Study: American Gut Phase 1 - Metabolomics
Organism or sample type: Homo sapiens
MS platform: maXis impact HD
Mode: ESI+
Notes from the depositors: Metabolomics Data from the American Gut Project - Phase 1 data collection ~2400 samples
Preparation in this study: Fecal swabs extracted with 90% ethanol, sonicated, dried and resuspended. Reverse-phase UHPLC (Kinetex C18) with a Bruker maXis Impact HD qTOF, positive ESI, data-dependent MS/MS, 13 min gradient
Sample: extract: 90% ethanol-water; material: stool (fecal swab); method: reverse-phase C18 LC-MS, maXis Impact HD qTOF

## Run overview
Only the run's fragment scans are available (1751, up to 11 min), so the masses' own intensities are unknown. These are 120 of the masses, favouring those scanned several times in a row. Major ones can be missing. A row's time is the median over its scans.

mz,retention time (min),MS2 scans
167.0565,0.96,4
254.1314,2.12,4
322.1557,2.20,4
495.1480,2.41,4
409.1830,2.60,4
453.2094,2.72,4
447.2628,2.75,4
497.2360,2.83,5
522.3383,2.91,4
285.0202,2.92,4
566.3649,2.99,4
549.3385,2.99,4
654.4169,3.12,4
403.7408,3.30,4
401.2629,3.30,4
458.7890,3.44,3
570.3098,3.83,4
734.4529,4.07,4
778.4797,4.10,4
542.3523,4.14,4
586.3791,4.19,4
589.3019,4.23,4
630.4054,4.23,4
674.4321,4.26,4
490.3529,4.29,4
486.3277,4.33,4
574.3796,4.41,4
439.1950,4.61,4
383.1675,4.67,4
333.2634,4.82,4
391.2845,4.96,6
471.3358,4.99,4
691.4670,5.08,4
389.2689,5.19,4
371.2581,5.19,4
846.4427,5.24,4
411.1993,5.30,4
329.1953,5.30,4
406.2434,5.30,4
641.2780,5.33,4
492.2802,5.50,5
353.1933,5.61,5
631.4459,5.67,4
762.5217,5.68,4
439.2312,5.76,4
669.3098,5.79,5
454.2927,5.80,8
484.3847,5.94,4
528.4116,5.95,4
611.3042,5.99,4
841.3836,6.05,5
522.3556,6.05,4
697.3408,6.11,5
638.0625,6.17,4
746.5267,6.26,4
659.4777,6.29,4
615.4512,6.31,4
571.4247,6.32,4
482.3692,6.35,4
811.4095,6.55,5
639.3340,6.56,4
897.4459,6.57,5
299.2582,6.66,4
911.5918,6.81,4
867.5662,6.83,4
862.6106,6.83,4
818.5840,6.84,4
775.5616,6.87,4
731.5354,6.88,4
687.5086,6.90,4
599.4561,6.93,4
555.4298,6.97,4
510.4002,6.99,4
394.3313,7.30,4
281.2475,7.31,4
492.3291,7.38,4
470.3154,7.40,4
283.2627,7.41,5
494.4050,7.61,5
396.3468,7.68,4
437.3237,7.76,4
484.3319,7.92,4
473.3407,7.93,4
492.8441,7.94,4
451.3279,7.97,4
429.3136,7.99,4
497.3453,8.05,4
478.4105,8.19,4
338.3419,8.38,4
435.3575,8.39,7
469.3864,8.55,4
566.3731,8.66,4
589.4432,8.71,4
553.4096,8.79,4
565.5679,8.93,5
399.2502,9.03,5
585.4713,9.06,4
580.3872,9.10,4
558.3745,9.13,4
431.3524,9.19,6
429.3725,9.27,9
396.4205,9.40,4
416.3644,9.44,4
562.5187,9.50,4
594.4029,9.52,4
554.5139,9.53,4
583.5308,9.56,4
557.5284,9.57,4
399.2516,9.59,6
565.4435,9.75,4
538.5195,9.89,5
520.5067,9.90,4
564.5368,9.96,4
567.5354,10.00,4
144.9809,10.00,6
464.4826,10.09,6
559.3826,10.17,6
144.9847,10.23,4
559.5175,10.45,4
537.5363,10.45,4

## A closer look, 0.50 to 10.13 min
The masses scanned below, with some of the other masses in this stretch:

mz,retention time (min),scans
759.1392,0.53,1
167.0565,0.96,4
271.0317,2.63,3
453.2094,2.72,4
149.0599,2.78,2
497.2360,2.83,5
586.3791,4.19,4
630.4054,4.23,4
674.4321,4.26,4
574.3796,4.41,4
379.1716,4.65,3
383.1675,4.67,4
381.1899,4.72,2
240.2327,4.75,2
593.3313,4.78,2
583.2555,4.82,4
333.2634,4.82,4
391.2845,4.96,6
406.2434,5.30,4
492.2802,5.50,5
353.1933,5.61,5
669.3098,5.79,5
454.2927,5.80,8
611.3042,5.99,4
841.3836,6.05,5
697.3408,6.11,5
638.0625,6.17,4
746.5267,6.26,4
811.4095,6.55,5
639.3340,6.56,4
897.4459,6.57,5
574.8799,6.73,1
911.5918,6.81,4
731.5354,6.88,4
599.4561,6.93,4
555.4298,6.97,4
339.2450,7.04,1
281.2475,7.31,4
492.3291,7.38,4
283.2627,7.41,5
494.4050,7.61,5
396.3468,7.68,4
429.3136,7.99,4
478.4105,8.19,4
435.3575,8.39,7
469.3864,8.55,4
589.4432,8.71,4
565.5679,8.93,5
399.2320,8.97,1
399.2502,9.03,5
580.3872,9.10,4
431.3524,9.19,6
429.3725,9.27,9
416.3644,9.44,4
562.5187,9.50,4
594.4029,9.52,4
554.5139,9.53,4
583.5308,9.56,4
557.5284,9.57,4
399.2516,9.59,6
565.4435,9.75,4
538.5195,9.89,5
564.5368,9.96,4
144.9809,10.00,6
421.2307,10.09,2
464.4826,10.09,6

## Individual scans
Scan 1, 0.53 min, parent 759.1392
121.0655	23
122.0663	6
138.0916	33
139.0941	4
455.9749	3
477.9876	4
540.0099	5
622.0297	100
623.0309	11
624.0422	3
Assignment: Fragments with one fitting formula: 138.0916 C8H12NO+, 121.0655 C8H9O+.

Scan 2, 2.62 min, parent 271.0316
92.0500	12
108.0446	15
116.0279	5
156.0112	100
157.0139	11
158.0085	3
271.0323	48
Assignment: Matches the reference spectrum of sulfamethizole. Formula C9H10N4O2S2, ion [M+H]+, structure Cc1nnc(NS(=O)(=O)c2ccc(N)cc2)s1. A positional isomer or stereoisomer could give the same spectrum. Belongs to Benzenoids > Benzene and substituted derivatives.
Assigned peaks: 271.0323: C9H11N4O2S2+ (precursor); 158.0085: C6H8NS2+; 156.0112: C6H6NO2S+ (piece *S(=O)(=O)c1ccc(N)cc1); 116.0279: C3H6N3S+; 108.0446: C6H6NO+; 92.0500: C6H6N+ (piece *c1ccc(N)cc1)

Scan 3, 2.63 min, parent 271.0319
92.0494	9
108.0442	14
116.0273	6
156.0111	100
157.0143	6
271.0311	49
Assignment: sulfamethizole, C9H10N4O2S2, [M+H]+, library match (level 2). SMILES Cc1nnc(NS(=O)(=O)c2ccc(N)cc2)s1. Belongs to Benzenoids / Benzene and substituted derivatives.
Assigned peaks: 271.0311: C9H11N4O2S2+ (precursor); 156.0111: C6H6NO2S+ (piece *S(=O)(=O)c1ccc(N)cc1); 116.0273: C3H6N3S+; 108.0442: C6H6NO+; 92.0494: C6H6N+ (piece *c1ccc(N)cc1)

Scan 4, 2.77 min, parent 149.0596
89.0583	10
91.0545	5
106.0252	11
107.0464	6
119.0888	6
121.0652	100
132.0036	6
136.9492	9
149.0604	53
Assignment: C9H9O2+; most likely C9H8O2 as [M+H]+. No structure assigned. Confidence 0.95.
Assigned peaks: 149.0604: C9H9O2+ (precursor); 121.0652: C8H9O+ (loss of CO); 91.0545: C7H7+ (loss of C2H2O2)

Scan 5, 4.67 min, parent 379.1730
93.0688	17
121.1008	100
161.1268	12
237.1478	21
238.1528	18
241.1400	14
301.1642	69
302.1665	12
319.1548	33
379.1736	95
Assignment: Ion formula probably C18H28NaO7+. A better scan would help confirm this. Confidence 0.77.
Assigned peaks: 379.1736: C18H28NaO7+ (precursor); 319.1548: C18H23O5+; 301.1642: C15H25O6+ (loss of C3H3NaO); 241.1400: C11H22NaO4+; 237.1478: C14H21O3+; 121.1008: C9H13+; 93.0688: C7H9+

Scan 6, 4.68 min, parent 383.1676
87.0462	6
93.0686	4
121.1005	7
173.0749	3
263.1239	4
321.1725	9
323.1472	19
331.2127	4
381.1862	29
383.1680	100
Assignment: Ion formula probably C17H28NaO8+.

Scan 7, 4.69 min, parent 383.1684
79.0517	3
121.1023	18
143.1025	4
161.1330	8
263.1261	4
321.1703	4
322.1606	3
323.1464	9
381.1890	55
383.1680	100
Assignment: Ion formula probably C17H28NaO8+. A better scan would help confirm this.

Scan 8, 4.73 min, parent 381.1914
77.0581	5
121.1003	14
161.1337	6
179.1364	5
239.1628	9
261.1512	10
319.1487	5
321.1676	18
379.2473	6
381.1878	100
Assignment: Fragments with one fitting formula: 121.1003 C9H13+.

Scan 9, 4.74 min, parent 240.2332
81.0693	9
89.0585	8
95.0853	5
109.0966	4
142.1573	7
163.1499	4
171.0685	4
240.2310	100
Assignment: Ion formula probably C15H30NO+. A better scan would help confirm this.

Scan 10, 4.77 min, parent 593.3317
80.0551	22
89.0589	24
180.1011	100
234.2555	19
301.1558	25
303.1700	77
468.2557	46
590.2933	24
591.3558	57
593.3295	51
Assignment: C33H45N4O6+; most likely C33H44N4O6 as [M+H]+. No structure assigned. Confidence 0.88. Likely class: Tetrapyrroles and derivatives.
Structure candidates for C33H44N4O6 [M+H]+, most likely first: Urobilinogen, CCC1=C(C)C(Cc2[nH]c(Cc3[nH]c(CC4NC(=O)C(C)=C4CC)c(C)c3CCC(=O)O)c(CCC(=O)O)c2C)NC1=O (46%); none of these (54%)
Assigned peaks: 593.3295: C33H45N4O6+ (precursor); 303.1700: C17H23N2O3+; 301.1558: C17H21N2O3+; 180.1011: C10H14NO2+

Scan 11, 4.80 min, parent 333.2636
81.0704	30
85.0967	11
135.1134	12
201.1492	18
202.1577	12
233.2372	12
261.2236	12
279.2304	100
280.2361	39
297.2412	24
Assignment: C18H37O5+; most likely C18H36O5 as [M+H]+. No structure assigned. Confidence 0.73. Likely class: Fatty Acyls.
Structure candidates for C18H36O5 [M+H]+, most likely first: 9,10,13-trihydroxystearic acid, CCCCCC(O)CCC(O)C(O)CCCCCCCC(=O)O (5%); Isophloionolic acid, O=C(O)CCCCCCCC(O)C(O)CCCCCCCCO (4%); 9,10,12-trihydroxyoctadecanoic acid, CCCCCCC(O)CC(O)C(O)CCCCCCCC(=O)O (3%); none of these (88%)
Assigned peaks: 297.2412: C18H33O3+ (loss of 2 H2O); 279.2304: C18H31O2+ (loss of 3 H2O); 201.1492: C11H21O3+; 81.0704: C6H9+

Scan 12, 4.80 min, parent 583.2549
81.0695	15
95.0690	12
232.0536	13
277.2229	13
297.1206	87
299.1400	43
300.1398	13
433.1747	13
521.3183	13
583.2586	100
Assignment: Fragments with one fitting formula: 81.0695 C6H9+.

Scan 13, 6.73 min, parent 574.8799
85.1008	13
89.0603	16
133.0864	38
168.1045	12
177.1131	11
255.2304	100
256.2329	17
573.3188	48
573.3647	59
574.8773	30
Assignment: Fragments with one fitting formula: 89.0603 C4H9O2+, 85.1008 C6H13+. Commonly read as 89.0603 (polyethylene glycol unit), though other structures fit.

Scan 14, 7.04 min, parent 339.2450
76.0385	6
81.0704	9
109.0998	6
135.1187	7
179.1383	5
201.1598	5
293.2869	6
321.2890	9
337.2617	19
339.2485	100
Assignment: Fragments with one fitting formula: 81.0704 C6H9+, 76.0385 C2H6NO2+.

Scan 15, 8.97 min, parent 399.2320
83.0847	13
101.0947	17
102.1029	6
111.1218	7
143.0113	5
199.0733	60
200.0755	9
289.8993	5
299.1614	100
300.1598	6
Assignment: Fragments with one fitting formula: 102.1029 C4H12N3+, 83.0847 C6H11+.

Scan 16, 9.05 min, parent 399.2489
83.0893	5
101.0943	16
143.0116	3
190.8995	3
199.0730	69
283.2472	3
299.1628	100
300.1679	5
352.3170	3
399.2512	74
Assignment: Putatively Tri(butoxyethyl)phosphate (C18H39O7P, [M+H]+): CCCCOCCOP(=O)(OCCOCCCC)OCCOCCCC The spectrum does not separate it from CCCCOC(C)OP(=O)(OC(C)OCCCC)OC(C)OCCCC. (Organic phosphoric acids and derivatives).
Assigned peaks: 399.2512: C18H40O7P+ (precursor); 299.1628: C12H28O6P+; 199.0730: C6H16O5P+

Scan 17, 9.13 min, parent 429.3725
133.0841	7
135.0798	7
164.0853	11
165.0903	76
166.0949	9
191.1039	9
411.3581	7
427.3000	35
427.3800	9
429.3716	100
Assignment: Ion formula C29H49O2+; adduct and structure open. Confidence 0.98.
Assigned peaks: 429.3716: C29H49O2+ (precursor); 165.0903: C10H13O2+; 135.0798: C9H11O+

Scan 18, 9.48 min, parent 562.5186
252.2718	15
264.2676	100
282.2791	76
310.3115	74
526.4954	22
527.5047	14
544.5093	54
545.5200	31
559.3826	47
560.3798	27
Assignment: Level 3: Cer 18:1;O2/18:2 | C36H67NO3 | [M+H]+. Double-bond positions are not determined.
Assigned peaks: 544.5093: C36H66NO2+ (loss of H2O); 527.5047: C36H65NO+•; 526.4954: C36H64NO+ (loss of 2 H2O); 310.3115: C20H40NO+; 282.2791: C18H36NO+; 264.2676: C18H34N+

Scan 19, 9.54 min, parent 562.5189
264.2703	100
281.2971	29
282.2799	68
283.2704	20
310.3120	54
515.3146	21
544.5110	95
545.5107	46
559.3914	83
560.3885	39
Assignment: Lipid: Cer 18:1;O2/18:2 (C36H67NO3, [M+H]+).
Assigned peaks: 544.5110: C36H66NO2+ (loss of H2O); 282.2799: C18H36NO+

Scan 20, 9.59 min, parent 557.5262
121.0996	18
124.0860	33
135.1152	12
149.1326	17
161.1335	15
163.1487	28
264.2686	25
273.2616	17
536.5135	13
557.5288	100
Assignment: Fragments with one fitting formula: 163.1487 C12H19+, 149.1326 C11H17+, 124.0860 C6H10N3+.

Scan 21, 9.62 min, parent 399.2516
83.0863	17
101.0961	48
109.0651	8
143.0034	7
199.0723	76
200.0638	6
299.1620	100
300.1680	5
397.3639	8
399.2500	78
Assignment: Formula C18H39O7P, ion [M+H]+. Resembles Tri(butoxyethyl)phosphate (CCCCOCCOP(=O)(OCCOCCCC)OCCOCCCC) but not peak for peak; possibly an isomer. Compound class: Organic phosphoric acids and derivatives.
Assigned peaks: 399.2500: C18H40O7P+ (precursor); 299.1620: C12H28O6P+; 199.0723: C6H16O5P+; 101.0961: C6H13O+; 83.0863: C6H11+

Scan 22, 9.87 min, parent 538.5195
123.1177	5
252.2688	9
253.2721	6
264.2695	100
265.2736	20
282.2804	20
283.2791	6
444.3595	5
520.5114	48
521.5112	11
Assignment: The fragments point to ceramide: Cer 18:1;O2/16:0, C34H67NO3, [M+H]+. Double-bond positions are not determined.
Assigned peaks: 282.2804: C18H36NO+; 264.2695: C18H34N+; 252.2688: C17H34N+

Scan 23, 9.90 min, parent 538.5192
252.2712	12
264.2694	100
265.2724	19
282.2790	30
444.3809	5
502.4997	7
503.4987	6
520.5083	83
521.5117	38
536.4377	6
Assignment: [M+H]+ of Cer 18:1;O2/16:0, C34H67NO3 (rule-based lipid annotation). Double-bond positions are not determined.
Assigned peaks: 520.5083: C34H66NO2+ (loss of H2O); 502.4997: C34H64NO+ (loss of 2 H2O); 282.2790: C18H36NO+; 264.2694: C18H34N+

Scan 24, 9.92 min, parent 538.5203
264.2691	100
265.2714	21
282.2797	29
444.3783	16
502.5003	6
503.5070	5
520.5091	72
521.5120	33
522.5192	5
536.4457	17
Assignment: ceramide; Cer 18:1;O2/16:0; C34H67NO3; [M+H]+. Double-bond positions are not determined.
Assigned peaks: 520.5091: C34H66NO2+ (loss of H2O); 502.5003: C34H64NO+ (loss of 2 H2O); 282.2797: C18H36NO+; 264.2691: C18H34N+

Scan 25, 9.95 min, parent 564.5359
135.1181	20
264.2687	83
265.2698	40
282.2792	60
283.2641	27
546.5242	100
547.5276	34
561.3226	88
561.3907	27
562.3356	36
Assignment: Cer 18:1;O2/18:1, C36H69NO3, [M+H]+; ceramide by its class-specific fragments. Double-bond positions are not determined.
Assigned peaks: 546.5242: C36H68NO2+ (loss of H2O); 283.2641: C18H35O2+; 282.2792: C18H36NO+; 264.2687: C18H34N+

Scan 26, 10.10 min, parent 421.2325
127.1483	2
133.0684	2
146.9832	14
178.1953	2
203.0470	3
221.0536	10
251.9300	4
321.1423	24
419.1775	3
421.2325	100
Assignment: C18H39O7P, [M+Na]+: Tri(butoxyethyl)phosphate or an isomer (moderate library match). CCCCOCCOP(=O)(OCCOCCCC)OCCOCCCC.
Assigned peaks: 421.2325: C18H39NaO7P+ (precursor); 321.1423: C12H27NaO6P+; 221.0536: C6H15NaO5P+; 146.9832: C4H4O4P+

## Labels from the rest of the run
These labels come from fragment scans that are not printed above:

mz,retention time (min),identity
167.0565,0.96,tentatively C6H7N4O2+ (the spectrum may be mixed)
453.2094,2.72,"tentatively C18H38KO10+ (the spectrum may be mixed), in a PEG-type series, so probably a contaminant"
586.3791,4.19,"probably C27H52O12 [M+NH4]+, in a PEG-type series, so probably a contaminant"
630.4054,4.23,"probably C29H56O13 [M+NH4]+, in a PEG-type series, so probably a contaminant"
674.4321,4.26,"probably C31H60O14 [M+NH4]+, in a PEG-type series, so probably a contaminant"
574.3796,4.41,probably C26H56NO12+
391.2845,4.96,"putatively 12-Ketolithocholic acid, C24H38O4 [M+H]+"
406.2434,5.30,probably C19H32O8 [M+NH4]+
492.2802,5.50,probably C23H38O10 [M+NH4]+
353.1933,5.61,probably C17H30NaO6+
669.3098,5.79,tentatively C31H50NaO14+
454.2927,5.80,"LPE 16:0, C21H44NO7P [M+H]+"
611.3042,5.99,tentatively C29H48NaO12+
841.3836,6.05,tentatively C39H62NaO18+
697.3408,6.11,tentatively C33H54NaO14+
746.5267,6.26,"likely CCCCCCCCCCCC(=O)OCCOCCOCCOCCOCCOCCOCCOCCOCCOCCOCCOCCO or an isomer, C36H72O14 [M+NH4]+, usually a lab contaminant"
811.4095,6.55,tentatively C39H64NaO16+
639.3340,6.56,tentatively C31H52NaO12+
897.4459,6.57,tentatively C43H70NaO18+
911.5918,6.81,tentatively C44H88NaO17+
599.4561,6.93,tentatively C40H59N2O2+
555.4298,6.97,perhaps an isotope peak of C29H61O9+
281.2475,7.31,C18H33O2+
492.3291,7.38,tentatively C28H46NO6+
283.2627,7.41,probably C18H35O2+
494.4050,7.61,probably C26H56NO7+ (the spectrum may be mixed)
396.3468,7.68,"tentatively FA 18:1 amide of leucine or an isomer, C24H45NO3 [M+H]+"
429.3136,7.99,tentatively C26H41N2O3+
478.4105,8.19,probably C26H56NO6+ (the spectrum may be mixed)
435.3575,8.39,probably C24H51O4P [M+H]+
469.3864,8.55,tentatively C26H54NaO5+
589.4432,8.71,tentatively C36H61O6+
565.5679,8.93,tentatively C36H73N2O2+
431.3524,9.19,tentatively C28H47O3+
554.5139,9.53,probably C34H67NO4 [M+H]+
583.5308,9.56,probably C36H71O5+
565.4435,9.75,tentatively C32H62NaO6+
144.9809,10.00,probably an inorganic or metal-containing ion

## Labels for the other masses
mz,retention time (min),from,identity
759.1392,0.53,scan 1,unlabelled
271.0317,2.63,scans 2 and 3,"putatively sulfamethizole, C9H10N4O2S2 [M+H]+, often an added standard"
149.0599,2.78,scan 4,probably C9H8O2 [M+H]+
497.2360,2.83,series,"probably a PEG-type polymer or detergent, one of a series 44.026 Da apart in neutral mass"
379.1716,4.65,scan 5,tentatively C18H28NaO7+
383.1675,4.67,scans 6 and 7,tentatively C17H28NaO8+
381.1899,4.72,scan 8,unlabelled
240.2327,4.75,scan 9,tentatively C15H30NO+
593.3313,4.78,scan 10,probably C33H44N4O6 [M+H]+
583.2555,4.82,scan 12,unlabelled
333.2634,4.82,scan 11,probably C18H36O5 [M+H]+
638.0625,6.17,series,"probably a PEG-type polymer or detergent, one of a series 44.026 Da apart in neutral mass"
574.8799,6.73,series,"probably a PEG-type polymer or detergent, one of a series 44.026 Da apart in neutral mass"
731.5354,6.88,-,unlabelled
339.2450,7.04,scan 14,unlabelled
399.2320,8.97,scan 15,unlabelled
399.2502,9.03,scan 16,"putatively Tri(butoxyethyl)phosphate or an isomer, C18H39O7P [M+H]+, usually a lab contaminant"
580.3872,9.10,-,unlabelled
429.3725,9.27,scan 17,C29H49O2+
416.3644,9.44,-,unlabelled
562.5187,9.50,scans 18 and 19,"Cer 18:1;O2/18:2, C36H67NO3 [M+H]+"
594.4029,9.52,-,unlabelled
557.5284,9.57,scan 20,unlabelled
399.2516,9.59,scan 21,"tentatively Tri(butoxyethyl)phosphate or an isomer, C18H39O7P [M+H]+, usually a lab contaminant"
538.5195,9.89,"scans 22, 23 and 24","Cer 18:1;O2/16:0, C34H67NO3 [M+H]+"
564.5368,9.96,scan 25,"Cer 18:1;O2/18:1, C36H69NO3 [M+H]+"
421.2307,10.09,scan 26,"tentatively Tri(butoxyethyl)phosphate or an isomer, C18H39O7P [M+Na]+, usually a lab contaminant"
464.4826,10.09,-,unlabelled